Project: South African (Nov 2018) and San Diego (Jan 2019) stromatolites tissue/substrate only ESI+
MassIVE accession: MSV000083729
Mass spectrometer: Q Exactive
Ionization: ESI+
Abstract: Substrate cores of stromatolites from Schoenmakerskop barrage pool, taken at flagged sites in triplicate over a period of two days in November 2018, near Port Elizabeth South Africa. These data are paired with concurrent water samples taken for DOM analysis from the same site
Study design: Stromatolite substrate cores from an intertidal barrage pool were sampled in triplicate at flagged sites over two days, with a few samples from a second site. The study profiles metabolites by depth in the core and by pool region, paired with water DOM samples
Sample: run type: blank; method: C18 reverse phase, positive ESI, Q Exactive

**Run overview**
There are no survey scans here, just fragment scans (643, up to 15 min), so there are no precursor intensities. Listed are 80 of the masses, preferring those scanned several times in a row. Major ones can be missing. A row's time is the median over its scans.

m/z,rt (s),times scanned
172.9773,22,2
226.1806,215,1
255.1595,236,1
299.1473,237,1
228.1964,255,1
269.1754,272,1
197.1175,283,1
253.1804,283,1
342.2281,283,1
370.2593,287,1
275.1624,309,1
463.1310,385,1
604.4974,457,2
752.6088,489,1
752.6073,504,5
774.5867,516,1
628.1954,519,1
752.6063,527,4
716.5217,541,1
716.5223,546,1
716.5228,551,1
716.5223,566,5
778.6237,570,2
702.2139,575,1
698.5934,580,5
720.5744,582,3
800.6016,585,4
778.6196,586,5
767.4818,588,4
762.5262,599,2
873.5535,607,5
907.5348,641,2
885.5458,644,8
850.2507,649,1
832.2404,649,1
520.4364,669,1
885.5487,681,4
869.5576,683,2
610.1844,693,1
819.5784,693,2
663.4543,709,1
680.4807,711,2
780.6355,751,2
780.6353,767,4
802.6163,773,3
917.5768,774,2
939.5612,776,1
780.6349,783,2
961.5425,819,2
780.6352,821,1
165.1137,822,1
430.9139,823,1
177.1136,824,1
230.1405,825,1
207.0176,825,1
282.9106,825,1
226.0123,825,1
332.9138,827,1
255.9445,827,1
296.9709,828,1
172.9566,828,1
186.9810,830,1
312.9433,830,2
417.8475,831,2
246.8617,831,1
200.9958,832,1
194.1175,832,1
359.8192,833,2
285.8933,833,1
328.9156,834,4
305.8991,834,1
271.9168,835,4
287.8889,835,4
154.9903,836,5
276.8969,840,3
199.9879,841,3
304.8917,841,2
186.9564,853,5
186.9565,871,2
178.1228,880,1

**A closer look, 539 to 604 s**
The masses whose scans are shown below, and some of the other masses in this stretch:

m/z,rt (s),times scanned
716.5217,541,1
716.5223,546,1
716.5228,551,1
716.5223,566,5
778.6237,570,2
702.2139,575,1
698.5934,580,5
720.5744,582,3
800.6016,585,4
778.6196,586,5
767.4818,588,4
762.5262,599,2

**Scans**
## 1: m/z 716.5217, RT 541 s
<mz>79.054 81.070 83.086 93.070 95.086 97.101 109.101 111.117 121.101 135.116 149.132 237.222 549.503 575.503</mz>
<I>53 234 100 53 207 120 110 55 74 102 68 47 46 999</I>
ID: PE 34:2, C39H74NO8P, [M+H]+; phosphatidylethanolamine by its class-specific fragments.
Peaks: 575.503 C37H67O4+; 549.503 C32H70O4P+; 237.222 C16H29O+; 149.132 C11H17+; 135.116 C10H15+; 121.101 C9H13+; 111.117 C8H15+; 109.101 C8H13+; 97.101 C7H13+; 95.086 C7H11+; 93.070 C7H9+; 83.086 C6H11+; 81.070 C6H9+; 79.054 C6H7+

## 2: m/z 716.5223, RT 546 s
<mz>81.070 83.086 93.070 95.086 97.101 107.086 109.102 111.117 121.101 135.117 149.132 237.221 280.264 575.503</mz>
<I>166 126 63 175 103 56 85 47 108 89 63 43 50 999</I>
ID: Fragments are those of a phosphatidylethanolamine. Mass fits PE 34:2, C39H74NO8P, as [M+H]+.
Peaks: 575.503 C37H67O4+; 280.264 C18H34NO+; 237.221 C16H29O+; 149.132 C11H17+; 135.117 C10H15+; 121.101 C9H13+; 111.117 C8H15+; 109.102 C8H13+; 107.086 C8H11+; 97.101 C7H13+; 95.086 C7H11+; 93.070 C7H9+; 83.086 C6H11+; 81.070 C6H9+

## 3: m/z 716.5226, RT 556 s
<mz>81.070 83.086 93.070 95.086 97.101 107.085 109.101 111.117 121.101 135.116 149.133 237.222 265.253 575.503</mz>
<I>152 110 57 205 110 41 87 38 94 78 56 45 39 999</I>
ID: Level 3: PE 34:2 | C39H74NO8P | [M+H]+. Only the total of carbons and double bonds is known.
Peaks: 575.503 C37H67O4+; 237.222 C16H29O+; 149.133 C11H17+; 135.116 C10H15+; 121.101 C9H13+; 109.101 C8H13+; 107.085 C8H11+; 97.101 C7H13+; 95.086 C7H11+; 93.070 C7H9+; 83.086 C6H11+; 81.070 C6H9+

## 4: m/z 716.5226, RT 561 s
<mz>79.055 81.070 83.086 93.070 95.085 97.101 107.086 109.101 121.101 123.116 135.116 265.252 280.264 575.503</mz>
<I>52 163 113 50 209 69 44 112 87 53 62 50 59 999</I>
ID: PE 34:2, C39H74NO8P, [M+H]+; phosphatidylethanolamine by its class-specific fragments.
Peaks: 575.503 C37H67O4+; 280.264 C18H34NO+; 265.252 C18H33O+; 135.116 C10H15+; 123.116 C9H15+; 121.101 C9H13+; 109.101 C8H13+; 107.086 C8H11+; 97.101 C7H13+; 95.085 C7H11+; 93.070 C7H9+; 83.086 C6H11+; 81.070 C6H9+; 79.055 C6H7+

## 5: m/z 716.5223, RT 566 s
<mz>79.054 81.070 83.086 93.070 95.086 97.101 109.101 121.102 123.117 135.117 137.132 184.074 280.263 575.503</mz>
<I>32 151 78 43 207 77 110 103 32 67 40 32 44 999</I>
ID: Lipid: PE 34:2 (C39H74NO8P, [M+H]+). Only the total of carbons and double bonds is known.
Peaks: 575.503 C37H67O4+; 280.263 C18H34NO+; 135.117 C10H15+; 121.102 C9H13+; 109.101 C8H13+; 97.101 C7H13+; 95.086 C7H11+; 93.070 C7H9+; 83.086 C6H11+; 81.070 C6H9+

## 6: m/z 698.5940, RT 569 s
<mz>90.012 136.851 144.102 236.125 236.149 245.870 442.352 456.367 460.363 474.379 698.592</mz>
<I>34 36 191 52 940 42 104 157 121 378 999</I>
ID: Lipid: DGTS 31:0 (C41H79NO7, [M+H]+). Only the total of carbons and double bonds is known.
Peaks: 698.592 C41H80NO7+ (precursor); 474.379 C26H52NO6+; 460.363 C25H50NO6+; 456.367 C26H50NO5+; 442.352 C25H48NO5+; 236.149 C10H22NO5+; 144.102 C7H14NO2+

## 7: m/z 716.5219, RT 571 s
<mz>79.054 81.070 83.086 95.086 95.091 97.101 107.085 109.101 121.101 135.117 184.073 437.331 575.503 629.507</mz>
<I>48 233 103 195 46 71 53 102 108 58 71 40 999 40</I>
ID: Composition C39H75NO8P+; not identified further.
Peaks: 575.503 C37H67O4+; 184.073 C5H15NO4P+; 135.117 C10H15+; 121.101 C9H13+; 109.101 C8H13+; 107.085 C8H11+; 97.101 C7H13+; 95.086 C7H11+; 83.086 C6H11+; 81.070 C6H9+; 79.054 C6H7+

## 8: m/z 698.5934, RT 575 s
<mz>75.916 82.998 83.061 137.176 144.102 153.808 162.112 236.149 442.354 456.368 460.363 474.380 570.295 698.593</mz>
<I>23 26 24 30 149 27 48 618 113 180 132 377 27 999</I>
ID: Fragments are those of a DGTS or DGTA betaine lipid. Mass fits DGTS 31:0, C41H79NO7, as [M+H]+.
Peaks: 698.593 C41H80NO7+ (precursor); 474.380 C26H52NO6+; 460.363 C25H50NO6+; 456.368 C26H50NO5+; 442.354 C25H48NO5+; 236.149 C10H22NO5+; 162.112 C7H16NO3+; 144.102 C7H14NO2+

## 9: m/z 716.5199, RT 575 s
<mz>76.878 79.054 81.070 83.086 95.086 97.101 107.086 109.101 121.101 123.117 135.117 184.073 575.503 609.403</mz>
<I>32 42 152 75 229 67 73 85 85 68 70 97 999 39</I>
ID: Composition C39H75NO8P+; not identified further. Class: Glycerophospholipids.
Peaks: 575.503 C37H67O4+; 184.073 C5H15NO4P+; 135.117 C10H15+; 123.117 C9H15+; 121.101 C9H13+; 109.101 C8H13+; 107.086 C8H11+; 97.101 C7H13+; 95.086 C7H11+; 83.086 C6H11+; 81.070 C6H9+; 79.054 C6H7+

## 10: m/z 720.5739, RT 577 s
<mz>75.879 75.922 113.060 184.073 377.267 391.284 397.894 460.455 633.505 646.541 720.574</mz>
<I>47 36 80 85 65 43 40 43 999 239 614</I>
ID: Elutes with scan 6, and together they fit one molecule, C41H79NO7, as [M+H]+ there and [M+Na]+ here. The ion is then C41H79NNaO7+.
Peaks: 720.574 C41H79NNaO7+ (precursor); 113.060 C6H9O2+

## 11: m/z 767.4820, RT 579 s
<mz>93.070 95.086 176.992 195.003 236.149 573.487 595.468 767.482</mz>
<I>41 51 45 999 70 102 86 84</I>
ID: C40H73NaO10P+; most likely C40H73O10P as [M+Na]+. No structure assigned.
Peaks: 767.482 C40H73NaO10P+ (precursor); 195.003 C3H9NaO6P+; 176.992 C3H7NaO5P+; 95.086 C7H11+; 93.070 C7H9+

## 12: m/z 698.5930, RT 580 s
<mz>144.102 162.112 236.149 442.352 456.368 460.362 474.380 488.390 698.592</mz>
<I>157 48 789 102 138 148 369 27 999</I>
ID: DGTS 31:0, C41H79NO7, [M+H]+; DGTS or DGTA betaine lipid by its class-specific fragments.
Peaks: 698.592 C41H80NO7+ (precursor); 474.380 C26H52NO6+; 460.362 C25H50NO6+; 456.368 C26H50NO5+; 442.352 C25H48NO5+; 236.149 C10H22NO5+; 162.112 C7H16NO3+; 144.102 C7H14NO2+

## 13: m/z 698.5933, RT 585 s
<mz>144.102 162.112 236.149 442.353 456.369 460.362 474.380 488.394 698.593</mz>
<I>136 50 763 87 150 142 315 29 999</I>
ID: Lipid: DGTS 31:0 (C41H79NO7, [M+H]+).
Peaks: 698.593 C41H80NO7+ (precursor); 474.380 C26H52NO6+; 460.362 C25H50NO6+; 456.369 C26H50NO5+; 442.353 C25H48NO5+; 236.149 C10H22NO5+; 162.112 C7H16NO3+; 144.102 C7H14NO2+

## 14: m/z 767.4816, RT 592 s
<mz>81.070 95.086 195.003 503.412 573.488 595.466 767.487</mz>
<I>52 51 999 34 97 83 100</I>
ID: C40H73NaO10P+; most likely C40H73O10P as [M+Na]+. No structure assigned. Class: Glycerophospholipids.
Peaks: 767.487 C40H73NaO10P+ (precursor); 195.003 C3H9NaO6P+; 95.086 C7H11+; 81.070 C6H9+

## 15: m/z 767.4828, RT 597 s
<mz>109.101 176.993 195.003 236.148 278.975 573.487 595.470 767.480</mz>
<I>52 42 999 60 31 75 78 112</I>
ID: C40H73NaO10P+; most likely C40H73O10P as [M+Na]+. No structure assigned. Class: Glycerophospholipids.
Peaks: 767.480 C40H73NaO10P+ (precursor); 195.003 C3H9NaO6P+; 176.993 C3H7NaO5P+; 109.101 C8H13+

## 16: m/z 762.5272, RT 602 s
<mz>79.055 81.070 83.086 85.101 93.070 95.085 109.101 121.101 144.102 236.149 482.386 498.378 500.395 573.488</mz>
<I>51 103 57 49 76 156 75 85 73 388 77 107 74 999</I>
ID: Composition C40H77NO10P+; not identified further. Class: Glycerophospholipids. Another ion of the same compound would help confirm this.
Peaks: 573.488 C37H65O4+; 500.395 C28H54NO6+; 498.378 C28H52NO6+; 482.386 C28H52NO5+; 236.149 C10H22NO5+; 121.101 C9H13+; 109.101 C8H13+; 95.085 C7H11+; 93.070 C7H9+; 85.101 C6H13+; 83.086 C6H11+; 81.070 C6H9+; 79.055 C6H7+

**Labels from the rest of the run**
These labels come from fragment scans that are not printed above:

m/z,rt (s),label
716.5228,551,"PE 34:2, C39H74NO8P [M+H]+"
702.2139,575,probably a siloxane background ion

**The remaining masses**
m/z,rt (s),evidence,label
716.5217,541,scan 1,"PE 34:2, C39H74NO8P [M+H]+"
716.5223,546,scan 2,"PE 34:2, C39H74NO8P [M+H]+"
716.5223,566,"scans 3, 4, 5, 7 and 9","PE 34:2, C39H74NO8P [M+H]+"
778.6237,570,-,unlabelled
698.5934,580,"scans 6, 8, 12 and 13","DGTS 31:0, C41H79NO7 [M+H]+"
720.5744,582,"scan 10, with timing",probably [M+Na]+ of the molecule that gives 698.5934 (DGTS 31:0)
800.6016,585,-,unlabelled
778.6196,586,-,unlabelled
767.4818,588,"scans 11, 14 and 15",probably C40H73O10P [M+Na]+
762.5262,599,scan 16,probably C40H77NO10P+

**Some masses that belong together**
- At 580 s, 2 masses probably come from one molecule, DGTS 31:0 (C41H79NO7): 698.5934 [M+H]+ and 720.5744 [M+Na]+.